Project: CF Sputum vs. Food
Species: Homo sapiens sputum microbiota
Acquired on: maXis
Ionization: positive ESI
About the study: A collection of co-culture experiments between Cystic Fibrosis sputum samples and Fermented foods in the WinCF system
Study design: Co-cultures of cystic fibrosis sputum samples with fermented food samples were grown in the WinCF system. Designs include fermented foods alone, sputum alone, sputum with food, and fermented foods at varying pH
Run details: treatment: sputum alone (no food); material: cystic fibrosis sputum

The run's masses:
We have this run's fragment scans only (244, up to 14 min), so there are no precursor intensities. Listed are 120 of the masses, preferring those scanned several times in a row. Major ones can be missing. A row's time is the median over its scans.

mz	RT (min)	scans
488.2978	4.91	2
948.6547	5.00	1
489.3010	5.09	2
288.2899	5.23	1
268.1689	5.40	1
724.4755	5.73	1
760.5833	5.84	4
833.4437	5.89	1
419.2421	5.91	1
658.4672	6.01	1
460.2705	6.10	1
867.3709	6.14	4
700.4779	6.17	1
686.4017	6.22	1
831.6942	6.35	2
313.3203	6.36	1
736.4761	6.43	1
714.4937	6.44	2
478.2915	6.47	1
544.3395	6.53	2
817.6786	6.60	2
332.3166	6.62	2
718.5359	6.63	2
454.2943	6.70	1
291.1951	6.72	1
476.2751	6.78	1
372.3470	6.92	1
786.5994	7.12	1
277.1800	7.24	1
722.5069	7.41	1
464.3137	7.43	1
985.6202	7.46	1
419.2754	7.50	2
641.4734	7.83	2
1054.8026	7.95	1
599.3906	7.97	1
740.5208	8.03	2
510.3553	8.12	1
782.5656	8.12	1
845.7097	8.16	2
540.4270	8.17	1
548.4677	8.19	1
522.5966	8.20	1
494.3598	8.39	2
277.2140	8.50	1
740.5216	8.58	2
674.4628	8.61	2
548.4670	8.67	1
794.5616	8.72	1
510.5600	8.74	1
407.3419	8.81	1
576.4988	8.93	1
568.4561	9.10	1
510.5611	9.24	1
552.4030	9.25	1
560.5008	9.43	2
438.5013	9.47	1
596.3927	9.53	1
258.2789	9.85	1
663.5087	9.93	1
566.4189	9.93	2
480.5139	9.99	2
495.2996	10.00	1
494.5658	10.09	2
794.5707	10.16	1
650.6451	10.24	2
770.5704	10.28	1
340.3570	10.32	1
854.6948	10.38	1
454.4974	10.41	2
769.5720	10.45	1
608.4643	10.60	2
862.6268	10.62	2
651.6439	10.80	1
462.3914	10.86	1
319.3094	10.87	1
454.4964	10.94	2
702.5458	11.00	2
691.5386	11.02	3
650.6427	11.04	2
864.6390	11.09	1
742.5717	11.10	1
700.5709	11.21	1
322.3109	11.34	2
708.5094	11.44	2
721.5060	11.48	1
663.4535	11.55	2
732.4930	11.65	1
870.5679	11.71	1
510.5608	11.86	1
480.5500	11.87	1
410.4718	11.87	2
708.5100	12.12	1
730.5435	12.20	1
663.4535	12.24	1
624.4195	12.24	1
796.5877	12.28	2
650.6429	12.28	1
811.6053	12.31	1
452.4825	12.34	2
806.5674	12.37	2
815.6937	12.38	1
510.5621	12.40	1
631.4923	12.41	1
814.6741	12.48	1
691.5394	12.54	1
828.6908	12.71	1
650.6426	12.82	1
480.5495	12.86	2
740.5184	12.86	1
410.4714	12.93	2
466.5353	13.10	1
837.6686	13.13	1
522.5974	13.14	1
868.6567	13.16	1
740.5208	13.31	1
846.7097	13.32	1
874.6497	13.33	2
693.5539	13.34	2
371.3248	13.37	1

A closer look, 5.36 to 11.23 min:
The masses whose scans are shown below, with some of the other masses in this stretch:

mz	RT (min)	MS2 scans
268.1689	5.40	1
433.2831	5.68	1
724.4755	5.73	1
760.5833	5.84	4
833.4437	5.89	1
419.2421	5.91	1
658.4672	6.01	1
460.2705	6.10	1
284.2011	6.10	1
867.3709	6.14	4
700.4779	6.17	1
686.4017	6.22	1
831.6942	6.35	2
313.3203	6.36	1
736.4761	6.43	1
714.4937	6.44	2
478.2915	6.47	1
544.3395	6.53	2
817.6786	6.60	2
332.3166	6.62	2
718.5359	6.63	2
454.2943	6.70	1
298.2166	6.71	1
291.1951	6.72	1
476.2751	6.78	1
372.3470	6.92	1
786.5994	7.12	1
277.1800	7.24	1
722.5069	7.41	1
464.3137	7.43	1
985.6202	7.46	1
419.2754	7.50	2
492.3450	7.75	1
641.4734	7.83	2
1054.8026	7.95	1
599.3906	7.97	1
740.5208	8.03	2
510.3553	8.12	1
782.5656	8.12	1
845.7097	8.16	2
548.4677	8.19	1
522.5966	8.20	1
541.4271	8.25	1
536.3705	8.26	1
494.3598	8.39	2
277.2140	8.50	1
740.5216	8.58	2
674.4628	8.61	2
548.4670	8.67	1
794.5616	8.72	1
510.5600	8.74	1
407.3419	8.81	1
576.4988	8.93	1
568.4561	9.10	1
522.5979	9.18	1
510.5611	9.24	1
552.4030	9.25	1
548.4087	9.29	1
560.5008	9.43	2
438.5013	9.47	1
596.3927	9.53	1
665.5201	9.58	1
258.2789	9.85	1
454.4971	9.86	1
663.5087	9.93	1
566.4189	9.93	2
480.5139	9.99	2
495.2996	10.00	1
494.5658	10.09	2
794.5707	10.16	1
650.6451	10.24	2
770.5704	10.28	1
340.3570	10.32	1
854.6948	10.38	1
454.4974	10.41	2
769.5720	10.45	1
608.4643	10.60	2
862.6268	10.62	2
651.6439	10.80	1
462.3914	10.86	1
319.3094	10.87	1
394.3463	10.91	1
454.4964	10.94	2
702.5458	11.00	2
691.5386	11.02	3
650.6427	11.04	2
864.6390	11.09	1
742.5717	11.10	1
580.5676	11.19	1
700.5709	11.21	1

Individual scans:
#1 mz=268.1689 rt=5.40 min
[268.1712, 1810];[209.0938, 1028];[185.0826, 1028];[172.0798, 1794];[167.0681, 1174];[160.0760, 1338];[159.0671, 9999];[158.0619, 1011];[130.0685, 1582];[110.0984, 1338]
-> Ion C18H22NO+, likely [M+H]+ of C18H21NO; structure open.

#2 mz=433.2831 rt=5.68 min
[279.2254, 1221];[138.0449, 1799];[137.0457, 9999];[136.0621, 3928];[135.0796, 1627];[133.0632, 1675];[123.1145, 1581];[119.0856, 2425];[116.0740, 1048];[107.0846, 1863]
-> Low-mass fragments fit 136.0621 C5H6N5+, 119.0856 C9H11+. Possible markers: 136.0621 (protonated adenine).

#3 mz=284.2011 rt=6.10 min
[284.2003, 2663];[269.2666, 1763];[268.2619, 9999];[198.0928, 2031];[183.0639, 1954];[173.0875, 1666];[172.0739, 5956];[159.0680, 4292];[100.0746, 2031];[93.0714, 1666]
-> Tentative composition C19H26NO+. Some main peaks are unassigned, so the spectrum may be mixed.

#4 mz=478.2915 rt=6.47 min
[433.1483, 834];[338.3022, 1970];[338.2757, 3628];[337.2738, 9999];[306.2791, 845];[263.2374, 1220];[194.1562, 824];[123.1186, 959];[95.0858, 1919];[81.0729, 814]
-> [M+H]+ of LPE 18:2, C23H44NO7P (rule-based lipid annotation).
Annotated peaks:
- 95.0858 C7H11+
- 263.2374 C18H31O+
- 306.2791 C20H36NO+
- 337.2738 C21H37O3+

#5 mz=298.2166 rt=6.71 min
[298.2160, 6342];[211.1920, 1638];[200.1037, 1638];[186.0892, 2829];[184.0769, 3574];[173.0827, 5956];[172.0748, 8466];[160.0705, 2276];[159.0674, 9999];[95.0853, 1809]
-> Low-mass fragments fit 95.0853 C7H11+.

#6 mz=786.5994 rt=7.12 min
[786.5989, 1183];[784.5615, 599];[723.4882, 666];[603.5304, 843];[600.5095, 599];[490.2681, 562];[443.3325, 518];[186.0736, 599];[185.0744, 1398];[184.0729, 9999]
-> Fragments are those of a phosphatidylcholine. Mass fits PC 36:2, C44H84NO8P, as [M+H]+. Only the total of carbons and double bonds is known.
Annotated peaks:
- 600.5095 C35H71NO4P+
- 786.5989 precursor

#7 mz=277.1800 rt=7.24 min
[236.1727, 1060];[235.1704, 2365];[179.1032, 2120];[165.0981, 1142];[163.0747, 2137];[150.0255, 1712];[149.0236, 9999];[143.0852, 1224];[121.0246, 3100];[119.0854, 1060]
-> Ion formula C17H25O3+; adduct and structure open.
Annotated peaks:
- 119.0854 C9H11+
- 143.0852 C11H11+
- 149.0236 C8H5O3+
- 163.0747 C10H11O2+
- 235.1704 C15H23O2+

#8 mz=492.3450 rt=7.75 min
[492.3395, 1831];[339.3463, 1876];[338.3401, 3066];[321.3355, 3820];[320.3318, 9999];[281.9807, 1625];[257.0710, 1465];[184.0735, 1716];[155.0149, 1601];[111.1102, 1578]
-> Tentative composition C25H51NO6P+.

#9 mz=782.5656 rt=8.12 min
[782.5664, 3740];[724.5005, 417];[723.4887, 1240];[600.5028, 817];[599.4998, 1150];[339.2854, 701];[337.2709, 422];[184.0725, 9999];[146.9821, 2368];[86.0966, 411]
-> Ion formula C42H82NNaO8P+; adduct and structure open. Likely class: Glycerophospholipids.
Annotated peaks:
- 86.0966 C5H12N+
- 146.9821 C2H5NaO4P+
- 337.2709 C19H38NaO3+
- 599.4998 C37H68NaO4+
- 782.5664 precursor

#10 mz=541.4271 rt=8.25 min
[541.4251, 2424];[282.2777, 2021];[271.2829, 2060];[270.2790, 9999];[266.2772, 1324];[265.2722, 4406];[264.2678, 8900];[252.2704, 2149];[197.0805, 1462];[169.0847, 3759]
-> Tentative composition C31H58NO6+. The selected precursor is its M+1 isotope peak.

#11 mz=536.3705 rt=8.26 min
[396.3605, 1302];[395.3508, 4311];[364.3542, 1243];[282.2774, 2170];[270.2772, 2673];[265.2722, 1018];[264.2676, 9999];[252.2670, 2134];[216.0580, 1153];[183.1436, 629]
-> Level 3: LPE 22:1 | C27H54NO7P | [M+H]+.
Annotated peaks:
- 395.3508 C25H47O3+

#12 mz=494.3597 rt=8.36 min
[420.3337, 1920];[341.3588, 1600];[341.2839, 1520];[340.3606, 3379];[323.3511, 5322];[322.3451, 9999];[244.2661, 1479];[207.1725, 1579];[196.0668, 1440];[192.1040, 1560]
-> Tentative composition C25H53NO6P+.

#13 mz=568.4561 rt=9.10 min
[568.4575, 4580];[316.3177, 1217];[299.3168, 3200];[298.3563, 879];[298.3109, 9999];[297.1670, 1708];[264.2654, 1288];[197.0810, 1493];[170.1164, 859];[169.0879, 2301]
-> Tentative composition C33H62NO6+. A better scan would help confirm this.
Annotated peaks:
- 197.0810 C10H13O4+
- 298.3109 C19H40NO+
- 568.4575 precursor

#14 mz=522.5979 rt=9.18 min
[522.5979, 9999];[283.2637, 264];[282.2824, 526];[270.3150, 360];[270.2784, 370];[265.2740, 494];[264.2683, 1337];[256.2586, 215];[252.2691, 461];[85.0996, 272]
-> Tentative composition C36H76N+.

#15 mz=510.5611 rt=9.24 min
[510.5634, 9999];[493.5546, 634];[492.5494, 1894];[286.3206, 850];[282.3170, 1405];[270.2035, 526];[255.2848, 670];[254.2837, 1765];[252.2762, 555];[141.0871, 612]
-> Tentative composition C34H72NO+.

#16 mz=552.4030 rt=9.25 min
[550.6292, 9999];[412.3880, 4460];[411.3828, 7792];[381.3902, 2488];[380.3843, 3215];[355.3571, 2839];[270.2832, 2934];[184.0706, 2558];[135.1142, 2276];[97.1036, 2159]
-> Tentative composition C28H59NO7P+.

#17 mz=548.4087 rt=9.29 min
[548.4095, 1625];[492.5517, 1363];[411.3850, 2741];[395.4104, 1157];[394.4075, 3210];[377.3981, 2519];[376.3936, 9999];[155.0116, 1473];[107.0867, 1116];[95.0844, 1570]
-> Tentative composition C29H59NO6P+.
Annotated peaks:
- 155.0116 C3H8O5P+
- 376.3936 C26H50N+
- 411.3850 C26H51O3+
- 548.4095 precursor

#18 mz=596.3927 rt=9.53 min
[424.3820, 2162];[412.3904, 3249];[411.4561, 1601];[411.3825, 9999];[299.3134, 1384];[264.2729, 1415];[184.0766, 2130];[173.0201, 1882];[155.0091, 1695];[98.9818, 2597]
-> Probably LPS 23:0, C29H58NO9P, as [M+H]+.
Annotated peaks:
- 411.3825 C26H51O3+
- 411.4561 C28H59O+

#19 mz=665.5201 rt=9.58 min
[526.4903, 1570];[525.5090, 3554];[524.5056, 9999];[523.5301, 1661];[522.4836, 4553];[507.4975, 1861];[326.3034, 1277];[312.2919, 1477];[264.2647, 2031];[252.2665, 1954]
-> Unassigned.

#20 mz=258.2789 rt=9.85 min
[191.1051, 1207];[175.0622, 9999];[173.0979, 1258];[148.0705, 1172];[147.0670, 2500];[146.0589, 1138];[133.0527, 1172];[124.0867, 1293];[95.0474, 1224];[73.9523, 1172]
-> Tentative composition C16H36NO+. Some main peaks are unassigned, so the spectrum may be mixed.

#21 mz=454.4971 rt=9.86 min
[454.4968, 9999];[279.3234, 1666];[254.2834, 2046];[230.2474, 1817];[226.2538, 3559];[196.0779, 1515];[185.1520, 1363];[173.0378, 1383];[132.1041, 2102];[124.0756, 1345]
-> Tentative composition C30H64NO+. A better scan would help confirm this.

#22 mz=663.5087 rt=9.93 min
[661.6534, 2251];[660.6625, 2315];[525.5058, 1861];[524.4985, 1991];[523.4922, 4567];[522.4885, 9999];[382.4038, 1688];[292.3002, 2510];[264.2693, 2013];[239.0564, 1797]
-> Mass differences fit C2H8NO4P to 522.4885.

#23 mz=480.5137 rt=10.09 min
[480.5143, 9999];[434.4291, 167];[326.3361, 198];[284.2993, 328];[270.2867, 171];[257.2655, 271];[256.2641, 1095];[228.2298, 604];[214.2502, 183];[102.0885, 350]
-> Tentative composition C32H66NO+.

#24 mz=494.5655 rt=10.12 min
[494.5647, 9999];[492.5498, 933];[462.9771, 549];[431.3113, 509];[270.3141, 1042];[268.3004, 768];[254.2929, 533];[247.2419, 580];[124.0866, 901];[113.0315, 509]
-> Tentative composition C34H72N+. A better scan would help confirm this.

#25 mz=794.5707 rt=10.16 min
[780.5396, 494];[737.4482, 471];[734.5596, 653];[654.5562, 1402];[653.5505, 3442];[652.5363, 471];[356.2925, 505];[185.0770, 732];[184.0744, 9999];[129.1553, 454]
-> Ion formula C45H81NO8P+; adduct and structure open.
Annotated peaks:
- 653.5505 C43H73O4+

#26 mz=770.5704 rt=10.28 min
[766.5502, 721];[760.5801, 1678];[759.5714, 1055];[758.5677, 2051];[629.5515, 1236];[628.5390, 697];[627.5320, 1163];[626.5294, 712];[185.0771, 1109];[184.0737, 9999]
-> Ion formula C43H81NO8P+; adduct and structure open. Likely class: Glycerophospholipids.
Annotated peaks:
- 626.5294 C37H73NO4P+
- 629.5515 C41H73O4+

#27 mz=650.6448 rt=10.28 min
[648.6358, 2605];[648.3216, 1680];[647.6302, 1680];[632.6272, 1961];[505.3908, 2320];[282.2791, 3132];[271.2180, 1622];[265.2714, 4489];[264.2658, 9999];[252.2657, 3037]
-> Tentative composition C42H84NO3+. Some main peaks are unassigned, so the spectrum may be mixed.

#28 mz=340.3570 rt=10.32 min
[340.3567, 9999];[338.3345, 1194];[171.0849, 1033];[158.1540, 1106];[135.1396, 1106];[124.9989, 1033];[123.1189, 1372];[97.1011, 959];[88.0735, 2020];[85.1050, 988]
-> Low-mass fragments fit 97.1011 C7H13+.

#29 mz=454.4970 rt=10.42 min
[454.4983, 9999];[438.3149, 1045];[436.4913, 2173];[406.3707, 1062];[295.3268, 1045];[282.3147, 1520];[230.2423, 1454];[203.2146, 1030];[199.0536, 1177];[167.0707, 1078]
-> Tentative composition C30H64NO+. A better scan would help confirm this.

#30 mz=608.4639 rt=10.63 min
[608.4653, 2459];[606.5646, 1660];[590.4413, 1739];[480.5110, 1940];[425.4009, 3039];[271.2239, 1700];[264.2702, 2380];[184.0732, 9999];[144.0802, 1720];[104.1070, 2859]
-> lysophosphatidylcholine; LPC 24:0; C32H66NO7P; [M+H]+.
Annotated peaks:
- 104.1070 C5H14NO+
- 144.0802 C10H10N+
- 264.2702 C18H34N+
- 425.4009 C27H53O3+
- 608.4653 precursor

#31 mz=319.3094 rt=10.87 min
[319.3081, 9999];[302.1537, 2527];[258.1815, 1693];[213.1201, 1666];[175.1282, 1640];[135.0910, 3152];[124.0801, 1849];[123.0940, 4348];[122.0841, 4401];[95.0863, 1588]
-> Low-mass fragments fit 95.0863 C7H11+.

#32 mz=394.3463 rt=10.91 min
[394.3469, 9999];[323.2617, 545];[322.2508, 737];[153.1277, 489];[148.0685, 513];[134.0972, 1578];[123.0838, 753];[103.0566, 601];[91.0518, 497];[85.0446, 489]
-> Ion formula C28H44N+; adduct and structure open. A better scan would help confirm this.

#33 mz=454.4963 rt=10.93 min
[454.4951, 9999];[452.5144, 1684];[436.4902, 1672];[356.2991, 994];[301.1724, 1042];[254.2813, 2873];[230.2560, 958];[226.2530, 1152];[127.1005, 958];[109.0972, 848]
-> Unknown.

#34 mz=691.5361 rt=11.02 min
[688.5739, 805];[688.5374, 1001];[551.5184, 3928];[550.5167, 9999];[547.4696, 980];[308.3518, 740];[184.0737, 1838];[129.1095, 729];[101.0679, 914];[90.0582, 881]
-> Tentative composition C37H76N2O7P+. A better scan would help confirm this.

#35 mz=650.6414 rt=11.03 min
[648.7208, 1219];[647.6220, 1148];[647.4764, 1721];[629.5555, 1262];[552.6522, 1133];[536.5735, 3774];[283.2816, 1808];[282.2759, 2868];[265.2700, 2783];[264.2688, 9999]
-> Tentative composition C42H84NO3+. A better scan would help confirm this.

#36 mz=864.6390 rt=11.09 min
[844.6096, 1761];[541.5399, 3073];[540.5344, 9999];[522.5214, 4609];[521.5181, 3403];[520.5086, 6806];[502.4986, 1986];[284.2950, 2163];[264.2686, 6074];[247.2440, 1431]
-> Ion C46H90NO13+, likely [M+H]+ of C46H89NO13; structure open. Likely class: Sphingolipids.
Annotated peaks:
- 264.2686 C18H34N+
- 284.2950 C18H38NO+
- 502.4986 C34H64NO+
- 520.5086 C34H66NO2+
- 540.5344 C34H70NO3+

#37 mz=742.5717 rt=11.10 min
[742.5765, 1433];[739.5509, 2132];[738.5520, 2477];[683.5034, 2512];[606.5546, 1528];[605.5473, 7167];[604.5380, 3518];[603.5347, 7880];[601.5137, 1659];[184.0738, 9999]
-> Tentative composition C42H81NO7P+.
Annotated peaks:
- 603.5347 C39H71O4+
- 683.5034 C39H72O7P+
- 742.5765 precursor

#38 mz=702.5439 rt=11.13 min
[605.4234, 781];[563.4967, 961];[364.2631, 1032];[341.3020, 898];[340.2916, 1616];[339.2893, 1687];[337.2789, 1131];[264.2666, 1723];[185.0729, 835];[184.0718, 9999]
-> Tentative composition C39H77NO7P+.

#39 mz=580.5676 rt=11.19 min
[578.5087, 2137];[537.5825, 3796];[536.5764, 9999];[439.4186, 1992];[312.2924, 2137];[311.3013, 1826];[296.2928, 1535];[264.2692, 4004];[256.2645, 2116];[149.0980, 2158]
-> Tentative composition C37H74NO3+.

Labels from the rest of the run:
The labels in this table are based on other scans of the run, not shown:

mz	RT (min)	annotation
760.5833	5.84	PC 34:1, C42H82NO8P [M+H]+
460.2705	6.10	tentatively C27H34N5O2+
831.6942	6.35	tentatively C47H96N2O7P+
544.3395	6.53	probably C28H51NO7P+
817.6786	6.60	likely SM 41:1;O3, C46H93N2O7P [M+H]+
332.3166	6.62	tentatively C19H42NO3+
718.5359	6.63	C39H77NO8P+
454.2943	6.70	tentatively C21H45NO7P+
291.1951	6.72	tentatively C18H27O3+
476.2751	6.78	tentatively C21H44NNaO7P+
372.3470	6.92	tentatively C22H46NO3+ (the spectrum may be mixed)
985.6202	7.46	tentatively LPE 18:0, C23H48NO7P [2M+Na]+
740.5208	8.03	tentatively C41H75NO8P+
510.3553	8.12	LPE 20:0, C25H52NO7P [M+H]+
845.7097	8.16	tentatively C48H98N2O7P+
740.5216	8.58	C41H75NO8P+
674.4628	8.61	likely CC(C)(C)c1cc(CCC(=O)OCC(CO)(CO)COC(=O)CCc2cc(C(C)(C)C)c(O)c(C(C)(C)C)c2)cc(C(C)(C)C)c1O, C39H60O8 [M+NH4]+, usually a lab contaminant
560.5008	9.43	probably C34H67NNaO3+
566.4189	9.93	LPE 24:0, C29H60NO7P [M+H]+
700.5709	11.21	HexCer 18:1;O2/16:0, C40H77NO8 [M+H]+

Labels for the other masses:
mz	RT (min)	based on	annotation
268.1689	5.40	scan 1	probably C18H21NO [M+H]+
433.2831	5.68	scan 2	unknown
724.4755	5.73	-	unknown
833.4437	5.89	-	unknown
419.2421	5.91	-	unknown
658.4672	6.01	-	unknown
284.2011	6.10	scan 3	tentatively C19H26NO+ (the spectrum may be mixed)
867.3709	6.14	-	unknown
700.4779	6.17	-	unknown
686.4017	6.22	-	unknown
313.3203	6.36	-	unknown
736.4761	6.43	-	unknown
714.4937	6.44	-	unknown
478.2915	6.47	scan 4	LPE 18:2, C23H44NO7P [M+H]+
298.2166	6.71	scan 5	unknown
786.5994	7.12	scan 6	PC 36:2, C44H84NO8P [M+H]+
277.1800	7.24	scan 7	C17H25O3+
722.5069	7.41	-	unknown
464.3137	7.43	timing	probably [M+H-H2O]+ of the molecule that gives 985.6202 (tentatively LPE 18:0)
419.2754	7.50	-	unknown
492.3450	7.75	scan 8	tentatively C25H51NO6P+
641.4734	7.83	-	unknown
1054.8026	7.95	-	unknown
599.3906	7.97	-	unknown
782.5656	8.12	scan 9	C42H82NNaO8P+
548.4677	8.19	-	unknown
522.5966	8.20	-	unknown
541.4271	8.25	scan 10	perhaps an isotope peak of C31H58NO6+
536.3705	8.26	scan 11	LPE 22:1, C27H54NO7P [M+H]+
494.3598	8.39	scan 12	tentatively C25H53NO6P+
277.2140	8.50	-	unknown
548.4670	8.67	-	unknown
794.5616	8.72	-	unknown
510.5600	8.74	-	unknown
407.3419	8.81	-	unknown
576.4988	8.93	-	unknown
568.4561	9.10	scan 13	tentatively C33H62NO6+
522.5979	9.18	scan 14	tentatively C36H76N+
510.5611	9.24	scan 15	tentatively C34H72NO+
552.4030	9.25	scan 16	tentatively C28H59NO7P+
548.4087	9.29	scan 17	tentatively C29H59NO6P+
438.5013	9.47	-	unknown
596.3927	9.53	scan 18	likely LPS 23:0, C29H58NO9P [M+H]+
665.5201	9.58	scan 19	unknown
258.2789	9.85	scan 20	tentatively C16H36NO+ (the spectrum may be mixed)
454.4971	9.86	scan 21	tentatively C30H64NO+
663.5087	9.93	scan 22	unknown
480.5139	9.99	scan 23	tentatively C32H66NO+
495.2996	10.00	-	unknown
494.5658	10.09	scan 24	tentatively C34H72N+
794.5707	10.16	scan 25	C45H81NO8P+
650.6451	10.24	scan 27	tentatively C42H84NO3+ (the spectrum may be mixed)
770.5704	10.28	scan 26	C43H81NO8P+
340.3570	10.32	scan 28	unknown
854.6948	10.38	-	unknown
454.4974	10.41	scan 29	tentatively C30H64NO+
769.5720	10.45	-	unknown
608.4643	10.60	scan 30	LPC 24:0, C32H66NO7P [M+H]+
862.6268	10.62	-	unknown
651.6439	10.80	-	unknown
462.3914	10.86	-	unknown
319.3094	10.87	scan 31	unknown
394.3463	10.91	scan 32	probably C28H44N+
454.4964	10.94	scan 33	unknown
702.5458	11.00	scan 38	tentatively C39H77NO7P+
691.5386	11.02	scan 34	tentatively C37H76N2O7P+
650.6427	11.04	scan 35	tentatively C42H84NO3+
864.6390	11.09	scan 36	probably C46H89NO13 [M+H]+
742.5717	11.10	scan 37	tentatively C42H81NO7P+
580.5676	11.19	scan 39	tentatively C37H74NO3+

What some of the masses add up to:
- At 7.46 min, 2 masses probably come from one molecule, tentatively LPE 18:0 (C23H48NO7P): 985.6202 [2M+Na]+ and 464.3137 [M+H-H2O]+.